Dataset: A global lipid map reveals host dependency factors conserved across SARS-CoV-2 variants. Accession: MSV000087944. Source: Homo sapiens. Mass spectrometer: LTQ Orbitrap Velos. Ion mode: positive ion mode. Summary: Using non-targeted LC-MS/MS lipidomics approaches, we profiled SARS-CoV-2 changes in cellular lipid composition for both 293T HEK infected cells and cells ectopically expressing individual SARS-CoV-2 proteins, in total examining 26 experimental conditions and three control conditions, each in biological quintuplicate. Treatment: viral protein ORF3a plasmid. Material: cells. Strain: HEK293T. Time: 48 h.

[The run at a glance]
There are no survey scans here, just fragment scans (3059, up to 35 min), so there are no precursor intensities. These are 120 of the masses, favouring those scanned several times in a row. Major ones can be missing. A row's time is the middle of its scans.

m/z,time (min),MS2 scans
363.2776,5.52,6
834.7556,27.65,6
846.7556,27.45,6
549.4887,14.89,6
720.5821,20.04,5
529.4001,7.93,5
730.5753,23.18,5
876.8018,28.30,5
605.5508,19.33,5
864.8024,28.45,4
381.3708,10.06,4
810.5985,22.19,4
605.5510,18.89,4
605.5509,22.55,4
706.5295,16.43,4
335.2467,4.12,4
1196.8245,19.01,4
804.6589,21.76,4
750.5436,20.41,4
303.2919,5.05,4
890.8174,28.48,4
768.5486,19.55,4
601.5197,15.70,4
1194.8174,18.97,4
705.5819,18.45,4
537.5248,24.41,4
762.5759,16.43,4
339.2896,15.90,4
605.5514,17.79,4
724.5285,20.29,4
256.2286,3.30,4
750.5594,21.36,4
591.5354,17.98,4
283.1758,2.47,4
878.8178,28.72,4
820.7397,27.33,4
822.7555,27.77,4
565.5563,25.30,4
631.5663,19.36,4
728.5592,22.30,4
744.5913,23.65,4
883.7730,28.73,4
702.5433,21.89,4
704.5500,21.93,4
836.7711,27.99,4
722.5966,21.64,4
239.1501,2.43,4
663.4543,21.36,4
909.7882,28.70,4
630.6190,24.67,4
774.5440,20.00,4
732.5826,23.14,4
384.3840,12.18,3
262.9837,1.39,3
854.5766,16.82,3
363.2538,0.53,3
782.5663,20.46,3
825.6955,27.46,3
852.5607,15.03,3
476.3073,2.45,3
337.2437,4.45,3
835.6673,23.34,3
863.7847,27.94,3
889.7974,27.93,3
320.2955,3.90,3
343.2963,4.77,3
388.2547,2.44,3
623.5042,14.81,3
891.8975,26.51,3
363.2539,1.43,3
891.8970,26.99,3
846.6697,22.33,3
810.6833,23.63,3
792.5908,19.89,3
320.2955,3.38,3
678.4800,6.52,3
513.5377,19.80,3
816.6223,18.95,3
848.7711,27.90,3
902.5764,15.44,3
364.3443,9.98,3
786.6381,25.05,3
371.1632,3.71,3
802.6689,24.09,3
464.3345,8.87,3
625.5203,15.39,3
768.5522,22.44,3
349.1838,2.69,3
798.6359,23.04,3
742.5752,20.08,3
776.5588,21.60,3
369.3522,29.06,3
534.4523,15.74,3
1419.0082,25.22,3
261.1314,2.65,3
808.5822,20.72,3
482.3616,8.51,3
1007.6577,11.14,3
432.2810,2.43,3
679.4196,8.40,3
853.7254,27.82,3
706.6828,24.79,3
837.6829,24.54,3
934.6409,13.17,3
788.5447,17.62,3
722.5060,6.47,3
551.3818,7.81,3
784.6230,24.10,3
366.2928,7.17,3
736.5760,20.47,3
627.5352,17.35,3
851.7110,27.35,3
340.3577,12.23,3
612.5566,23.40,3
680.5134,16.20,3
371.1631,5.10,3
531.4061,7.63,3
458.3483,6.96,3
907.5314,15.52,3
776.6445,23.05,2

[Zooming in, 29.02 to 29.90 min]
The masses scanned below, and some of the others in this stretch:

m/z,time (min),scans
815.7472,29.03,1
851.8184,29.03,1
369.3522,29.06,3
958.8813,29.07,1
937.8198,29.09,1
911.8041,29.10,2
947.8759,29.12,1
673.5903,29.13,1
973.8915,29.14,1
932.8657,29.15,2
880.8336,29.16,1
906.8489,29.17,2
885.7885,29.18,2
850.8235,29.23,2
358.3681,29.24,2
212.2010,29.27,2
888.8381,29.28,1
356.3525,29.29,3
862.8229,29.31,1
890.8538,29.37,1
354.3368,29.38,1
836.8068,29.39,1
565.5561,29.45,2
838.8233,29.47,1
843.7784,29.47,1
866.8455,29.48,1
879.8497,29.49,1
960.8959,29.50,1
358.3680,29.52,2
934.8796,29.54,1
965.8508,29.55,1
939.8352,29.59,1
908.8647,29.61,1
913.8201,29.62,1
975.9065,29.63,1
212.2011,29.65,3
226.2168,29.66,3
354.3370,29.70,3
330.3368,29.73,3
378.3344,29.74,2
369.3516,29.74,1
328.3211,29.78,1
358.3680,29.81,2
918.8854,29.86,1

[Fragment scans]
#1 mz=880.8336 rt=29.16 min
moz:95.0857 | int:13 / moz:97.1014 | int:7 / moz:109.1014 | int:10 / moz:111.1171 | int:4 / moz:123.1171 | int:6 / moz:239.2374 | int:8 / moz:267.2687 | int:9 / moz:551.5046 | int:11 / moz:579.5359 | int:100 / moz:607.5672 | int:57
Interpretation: Level 3: TG 52:0 | C55H106O6 | [M+NH4]+.
Peak assignments: 95.0857 = C7H11+ | 97.1014 = C7H13+ | 109.1014 = C8H13+ | 111.1171 = C8H15+ | 123.1171 = C9H15+ | 239.2374 = C16H31O+ | 267.2687 = C18H35O+ | 551.5046 = C35H67O4+ | 579.5359 = C37H71O4+ | 607.5672 = C39H75O4+

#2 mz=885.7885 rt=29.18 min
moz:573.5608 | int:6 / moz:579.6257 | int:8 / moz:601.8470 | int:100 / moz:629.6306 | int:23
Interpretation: Elutes with scan 1, and the two masses fit one molecule, C55H106O6, as [M+NH4]+ there and [M+Na]+ here. So this ion is probably C55H106NaO6+.

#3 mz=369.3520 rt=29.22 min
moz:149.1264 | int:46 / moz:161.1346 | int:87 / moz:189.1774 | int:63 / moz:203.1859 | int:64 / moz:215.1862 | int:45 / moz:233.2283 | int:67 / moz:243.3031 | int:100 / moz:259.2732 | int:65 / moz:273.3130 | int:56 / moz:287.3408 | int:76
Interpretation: Ion formula C27H45+; adduct and structure open. A better scan would help confirm this. Much of the strong signal is not assigned to this ion.

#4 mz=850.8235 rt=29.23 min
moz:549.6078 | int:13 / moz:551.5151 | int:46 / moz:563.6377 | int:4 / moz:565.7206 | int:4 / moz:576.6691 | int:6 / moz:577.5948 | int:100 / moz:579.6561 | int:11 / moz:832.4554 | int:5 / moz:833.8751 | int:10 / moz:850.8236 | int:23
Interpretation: Best ion formula, uncertain: C54H108NO5+. A better scan would help confirm this.

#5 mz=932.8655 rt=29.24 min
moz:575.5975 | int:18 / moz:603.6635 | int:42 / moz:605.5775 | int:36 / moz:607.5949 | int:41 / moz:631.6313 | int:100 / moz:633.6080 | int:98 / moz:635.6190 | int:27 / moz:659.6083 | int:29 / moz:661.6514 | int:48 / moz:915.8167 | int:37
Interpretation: Best ion formula, uncertain: C59H114NO6+.

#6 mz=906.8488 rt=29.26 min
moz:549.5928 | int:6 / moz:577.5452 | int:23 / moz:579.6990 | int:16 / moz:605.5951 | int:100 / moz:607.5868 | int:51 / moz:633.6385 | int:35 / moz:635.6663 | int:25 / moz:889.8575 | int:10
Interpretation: Best ion formula, uncertain: C57H112NO6+.

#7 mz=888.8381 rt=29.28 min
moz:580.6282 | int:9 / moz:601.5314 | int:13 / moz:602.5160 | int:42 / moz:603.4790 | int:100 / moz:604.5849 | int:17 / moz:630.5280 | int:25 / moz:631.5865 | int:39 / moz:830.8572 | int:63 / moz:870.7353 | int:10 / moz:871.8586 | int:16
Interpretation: Best ion formula, uncertain: C57H110NO5+. A better scan would help confirm this.

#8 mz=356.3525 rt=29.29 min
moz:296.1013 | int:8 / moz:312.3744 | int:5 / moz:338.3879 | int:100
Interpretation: Ion formula C22H46NO2+; adduct and structure open. Much of the strong signal is not assigned to this ion.

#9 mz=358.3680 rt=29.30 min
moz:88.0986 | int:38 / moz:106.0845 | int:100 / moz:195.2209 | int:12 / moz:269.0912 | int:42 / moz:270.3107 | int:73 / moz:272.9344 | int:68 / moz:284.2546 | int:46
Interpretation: Best ion formula, uncertain: C22H48NO2+.

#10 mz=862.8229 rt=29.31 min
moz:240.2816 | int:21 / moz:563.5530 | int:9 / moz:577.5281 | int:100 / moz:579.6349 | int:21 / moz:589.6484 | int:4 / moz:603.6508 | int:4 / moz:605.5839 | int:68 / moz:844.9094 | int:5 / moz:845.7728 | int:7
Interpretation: Best ion formula, uncertain: C55H108NO5+.

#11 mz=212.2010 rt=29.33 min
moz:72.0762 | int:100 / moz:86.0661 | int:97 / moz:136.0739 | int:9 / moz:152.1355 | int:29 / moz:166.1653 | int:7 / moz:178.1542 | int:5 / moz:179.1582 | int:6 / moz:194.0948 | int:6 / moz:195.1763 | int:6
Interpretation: Best ion formula, uncertain: C13H26NO+. Much of the strong signal is not assigned to this ion.

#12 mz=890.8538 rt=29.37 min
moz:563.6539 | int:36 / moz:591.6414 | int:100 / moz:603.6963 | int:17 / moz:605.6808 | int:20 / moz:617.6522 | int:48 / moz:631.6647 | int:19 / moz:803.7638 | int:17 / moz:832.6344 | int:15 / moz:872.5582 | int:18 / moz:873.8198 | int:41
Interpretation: Best ion formula, uncertain: C57H112NO5+.

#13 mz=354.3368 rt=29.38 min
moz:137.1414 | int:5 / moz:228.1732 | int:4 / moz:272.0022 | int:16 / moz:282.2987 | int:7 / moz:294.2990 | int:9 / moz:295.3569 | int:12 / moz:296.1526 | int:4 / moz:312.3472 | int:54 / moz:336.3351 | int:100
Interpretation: Best ion formula, uncertain: C22H44NO2+. Much of the strong signal is not assigned to this ion.

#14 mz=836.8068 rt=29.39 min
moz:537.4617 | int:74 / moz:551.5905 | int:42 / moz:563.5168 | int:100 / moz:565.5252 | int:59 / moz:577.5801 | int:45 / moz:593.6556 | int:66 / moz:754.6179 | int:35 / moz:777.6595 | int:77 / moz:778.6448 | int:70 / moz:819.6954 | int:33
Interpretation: Best ion formula, uncertain: C53H106NO5+. A better scan would help confirm this.

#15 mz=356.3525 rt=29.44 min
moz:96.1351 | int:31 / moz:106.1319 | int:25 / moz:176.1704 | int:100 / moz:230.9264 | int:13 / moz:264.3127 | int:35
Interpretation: Ion formula C22H46NO2+; adduct and structure open. Much of the strong signal is not assigned to this ion.

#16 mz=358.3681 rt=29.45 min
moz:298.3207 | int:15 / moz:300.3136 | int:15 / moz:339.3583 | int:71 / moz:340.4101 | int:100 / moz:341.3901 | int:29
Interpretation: Best ion formula, uncertain: C22H48NO2+. Much of the strong signal is not assigned to this ion.

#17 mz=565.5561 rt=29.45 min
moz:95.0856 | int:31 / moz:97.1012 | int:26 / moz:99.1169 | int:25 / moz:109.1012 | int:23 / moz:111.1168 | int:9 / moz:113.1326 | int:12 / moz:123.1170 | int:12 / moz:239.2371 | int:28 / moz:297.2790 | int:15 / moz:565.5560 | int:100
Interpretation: Candidate ion formulas, none certain: C37H73O3+ 0.86. The first would be C37H72O3 as [M+H]+. If C37H73O3+: fragment formulas: 297.2790 C19H37O2+, 239.2371 C16H31O+, 123.1170 C9H15+, 113.1326 C8H17+, 111.1168 C8H15+, 109.1012 C8H13+, 99.1169 C7H15+, 97.1012 C7H13+, 95.0856 C7H11+.

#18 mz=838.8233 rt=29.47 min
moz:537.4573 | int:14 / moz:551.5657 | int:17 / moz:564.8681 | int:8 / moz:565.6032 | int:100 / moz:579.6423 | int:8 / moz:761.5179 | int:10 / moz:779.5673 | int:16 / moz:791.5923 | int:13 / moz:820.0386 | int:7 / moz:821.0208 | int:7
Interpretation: Best ion formula, uncertain: C53H108NO5+. A better scan would help confirm this.

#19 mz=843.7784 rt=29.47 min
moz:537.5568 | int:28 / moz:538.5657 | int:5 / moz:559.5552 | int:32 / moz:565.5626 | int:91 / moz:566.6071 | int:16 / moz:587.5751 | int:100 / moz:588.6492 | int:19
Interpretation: Best ion formula, uncertain: C53H104NaO5+. This ion alone may not settle the call.

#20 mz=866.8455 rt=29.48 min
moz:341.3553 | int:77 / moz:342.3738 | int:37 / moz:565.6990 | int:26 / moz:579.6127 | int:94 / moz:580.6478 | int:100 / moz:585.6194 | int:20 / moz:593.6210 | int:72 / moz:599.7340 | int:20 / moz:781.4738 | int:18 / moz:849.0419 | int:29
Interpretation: Best ion formula, uncertain: C55H110NO5+. The selected precursor is its M+2 isotope peak.

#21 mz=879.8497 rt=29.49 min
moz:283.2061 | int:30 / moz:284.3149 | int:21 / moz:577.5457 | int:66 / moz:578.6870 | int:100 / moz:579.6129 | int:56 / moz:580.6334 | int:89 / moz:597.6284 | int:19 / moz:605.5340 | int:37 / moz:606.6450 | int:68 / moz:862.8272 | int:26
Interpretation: Best ion formula, uncertain: C55H111N2O5+. This ion alone may not settle the call.

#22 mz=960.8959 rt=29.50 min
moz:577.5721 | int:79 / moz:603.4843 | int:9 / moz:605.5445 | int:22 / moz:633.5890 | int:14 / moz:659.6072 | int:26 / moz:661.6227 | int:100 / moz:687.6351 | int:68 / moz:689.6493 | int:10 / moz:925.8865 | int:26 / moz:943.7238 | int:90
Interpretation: Ion formula C61H118NO6+; adduct and structure open.

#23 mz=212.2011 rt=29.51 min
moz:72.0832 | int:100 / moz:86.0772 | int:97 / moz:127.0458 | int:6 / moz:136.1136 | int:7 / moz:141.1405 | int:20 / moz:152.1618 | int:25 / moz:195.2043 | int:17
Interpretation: Ion formula C13H26NO+; adduct and structure open. A better scan would help confirm this. Much of the strong signal is not assigned to this ion.

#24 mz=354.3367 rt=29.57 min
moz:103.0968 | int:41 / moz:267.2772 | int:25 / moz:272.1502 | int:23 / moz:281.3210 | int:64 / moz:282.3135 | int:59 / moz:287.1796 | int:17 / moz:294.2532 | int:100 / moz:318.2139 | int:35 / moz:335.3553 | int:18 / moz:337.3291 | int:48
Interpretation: Best ion formula, uncertain: C22H44NO2+. Much of the strong signal is not assigned to this ion.

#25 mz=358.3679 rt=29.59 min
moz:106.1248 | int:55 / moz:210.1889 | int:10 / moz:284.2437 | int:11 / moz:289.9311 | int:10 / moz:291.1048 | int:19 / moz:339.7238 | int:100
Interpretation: Best ion formula, uncertain: C22H48NO2+. Much of the strong signal is not assigned to this ion.

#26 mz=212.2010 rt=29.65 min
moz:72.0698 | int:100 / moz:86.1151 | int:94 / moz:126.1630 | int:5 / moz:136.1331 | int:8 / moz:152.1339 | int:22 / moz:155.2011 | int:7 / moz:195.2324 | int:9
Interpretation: Best ion formula, uncertain: C13H26NO+. A better scan would help confirm this. Much of the strong signal is not assigned to this ion.

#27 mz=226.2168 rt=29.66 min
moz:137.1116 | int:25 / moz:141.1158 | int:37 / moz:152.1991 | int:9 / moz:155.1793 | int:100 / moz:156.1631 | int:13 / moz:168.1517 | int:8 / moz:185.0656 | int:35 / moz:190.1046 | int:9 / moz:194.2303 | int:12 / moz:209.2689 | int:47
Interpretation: Best ion formula, uncertain: C14H28NO+. (p = 0.79).
Peak assignments: 155.1793 = C11H23+

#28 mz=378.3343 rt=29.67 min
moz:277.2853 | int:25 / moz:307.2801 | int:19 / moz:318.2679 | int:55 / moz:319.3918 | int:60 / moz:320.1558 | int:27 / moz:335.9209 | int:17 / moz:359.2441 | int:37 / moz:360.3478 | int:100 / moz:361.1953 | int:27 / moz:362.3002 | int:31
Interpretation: Best ion formula, uncertain: C22H45NNaO2+. This ion alone may not settle the call. Much of the strong signal is not assigned to this ion.

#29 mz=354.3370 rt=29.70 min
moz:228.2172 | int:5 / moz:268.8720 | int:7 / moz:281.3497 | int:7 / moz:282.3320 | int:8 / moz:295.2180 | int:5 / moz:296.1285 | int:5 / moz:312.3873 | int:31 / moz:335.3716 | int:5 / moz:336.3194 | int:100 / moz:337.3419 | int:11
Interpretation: Best ion formula, uncertain: C22H44NO2+. Much of the strong signal is not assigned to this ion.

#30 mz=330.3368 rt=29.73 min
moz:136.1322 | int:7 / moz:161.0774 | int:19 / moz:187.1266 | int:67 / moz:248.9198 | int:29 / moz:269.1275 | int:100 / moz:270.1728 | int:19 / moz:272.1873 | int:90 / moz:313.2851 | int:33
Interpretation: Likely formula C20H40O2 ([M+NH4]+, ion C20H44NO2+). Much of the strong signal is not assigned to this ion.

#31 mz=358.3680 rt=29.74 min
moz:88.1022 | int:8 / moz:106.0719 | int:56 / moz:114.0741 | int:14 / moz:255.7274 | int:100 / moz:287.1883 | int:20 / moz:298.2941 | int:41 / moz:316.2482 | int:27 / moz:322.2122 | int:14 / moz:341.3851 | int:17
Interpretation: Best ion formula, uncertain: C22H48NO2+.

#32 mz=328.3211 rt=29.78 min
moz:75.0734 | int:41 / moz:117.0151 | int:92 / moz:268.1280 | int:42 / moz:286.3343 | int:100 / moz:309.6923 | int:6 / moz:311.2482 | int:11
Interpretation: Best ion formula, uncertain: C20H42NO2+. Much of the strong signal is not assigned to this ion.

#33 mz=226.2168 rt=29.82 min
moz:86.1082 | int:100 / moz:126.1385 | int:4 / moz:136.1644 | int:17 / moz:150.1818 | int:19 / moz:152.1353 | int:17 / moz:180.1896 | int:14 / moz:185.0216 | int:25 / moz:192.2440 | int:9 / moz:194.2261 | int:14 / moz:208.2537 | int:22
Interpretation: Best ion formula, uncertain: C14H28NO+. A better scan would help confirm this. Much of the strong signal is not assigned to this ion.

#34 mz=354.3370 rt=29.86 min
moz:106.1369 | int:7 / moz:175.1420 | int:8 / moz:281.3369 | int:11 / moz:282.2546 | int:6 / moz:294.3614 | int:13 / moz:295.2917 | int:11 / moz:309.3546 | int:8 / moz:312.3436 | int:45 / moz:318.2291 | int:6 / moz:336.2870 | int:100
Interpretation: Best ion formula, uncertain: C22H44NO2+. Much of the strong signal is not assigned to this ion.

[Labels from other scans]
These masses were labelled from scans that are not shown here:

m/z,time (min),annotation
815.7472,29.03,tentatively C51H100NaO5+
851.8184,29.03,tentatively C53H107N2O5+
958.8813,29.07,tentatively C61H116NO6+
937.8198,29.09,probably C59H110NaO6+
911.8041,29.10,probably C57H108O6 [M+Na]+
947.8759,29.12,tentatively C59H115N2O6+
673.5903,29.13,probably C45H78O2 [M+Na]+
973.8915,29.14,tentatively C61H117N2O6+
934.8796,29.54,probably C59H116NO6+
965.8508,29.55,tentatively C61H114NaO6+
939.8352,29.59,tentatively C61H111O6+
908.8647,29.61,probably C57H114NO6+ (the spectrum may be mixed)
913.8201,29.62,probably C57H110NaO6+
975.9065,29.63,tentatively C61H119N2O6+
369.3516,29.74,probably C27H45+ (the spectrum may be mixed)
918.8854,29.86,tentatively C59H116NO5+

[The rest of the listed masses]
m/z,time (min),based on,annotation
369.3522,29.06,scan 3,probably C27H45+ (the spectrum may be mixed)
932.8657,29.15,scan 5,tentatively C59H114NO6+
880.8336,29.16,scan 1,"TG 52:0, C55H106O6 [M+NH4]+"
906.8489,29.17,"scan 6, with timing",probably [M+NH4]+ of the molecule that gives 911.8041 (C57H108O6)
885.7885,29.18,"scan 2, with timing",probably [M+Na]+ of the molecule that gives 880.8336 (TG 52:0)
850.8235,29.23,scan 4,tentatively C54H108NO5+
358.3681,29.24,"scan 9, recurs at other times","tentatively C22H48NO2+ (perhaps background, or a peak's tail)"
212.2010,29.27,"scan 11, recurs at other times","tentatively C13H26NO+ (the spectrum may be mixed) (perhaps background, or a peak's tail)"
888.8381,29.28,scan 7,tentatively C57H110NO5+
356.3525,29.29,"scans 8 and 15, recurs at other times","probably C22H46NO2+ (the spectrum may be mixed) (perhaps background, or a peak's tail)"
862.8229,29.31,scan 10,tentatively C55H108NO5+
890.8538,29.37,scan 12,tentatively C57H112NO5+
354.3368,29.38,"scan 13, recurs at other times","tentatively C22H44NO2+ (the spectrum may be mixed) (perhaps background, or a peak's tail)"
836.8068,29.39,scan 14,tentatively C53H106NO5+
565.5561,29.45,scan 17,not assigned
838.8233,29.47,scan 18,tentatively C53H108NO5+
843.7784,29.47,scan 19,tentatively C53H104NaO5+
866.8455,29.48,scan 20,perhaps an isotope peak of C55H110NO5+
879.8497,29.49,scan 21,tentatively C55H111N2O5+
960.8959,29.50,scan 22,probably C61H118NO6+
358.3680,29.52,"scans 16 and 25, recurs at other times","tentatively C22H48NO2+ (the spectrum may be mixed) (perhaps background, or a peak's tail)"
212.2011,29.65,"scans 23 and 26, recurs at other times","probably C13H26NO+ (the spectrum may be mixed) (perhaps background, or a peak's tail)"
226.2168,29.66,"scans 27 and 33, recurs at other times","tentatively C14H28NO+ (perhaps background, or a peak's tail)"
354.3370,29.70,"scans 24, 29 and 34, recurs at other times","tentatively C22H44NO2+ (the spectrum may be mixed) (perhaps background, or a peak's tail)"
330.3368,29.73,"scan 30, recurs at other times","probably C20H40O2 [M+NH4]+ (the spectrum may be mixed) (perhaps background, or a peak's tail)"
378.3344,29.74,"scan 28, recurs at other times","tentatively C22H45NNaO2+ (the spectrum may be mixed) (perhaps background, or a peak's tail)"
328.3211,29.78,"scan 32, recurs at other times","tentatively C20H42NO2+ (the spectrum may be mixed) (perhaps background, or a peak's tail)"
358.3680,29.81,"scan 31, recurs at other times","tentatively C22H48NO2+ (perhaps background, or a peak's tail)"

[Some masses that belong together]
- At 29.10 min, 2 masses probably come from one molecule, C57H108O6: 911.8041 [M+Na]+ and 906.8489 [M+NH4]+.
- At 29.16 min, 2 masses probably come from one molecule, TG 52:0 (C55H106O6): 880.8336 [M+NH4]+ and 885.7885 [M+Na]+.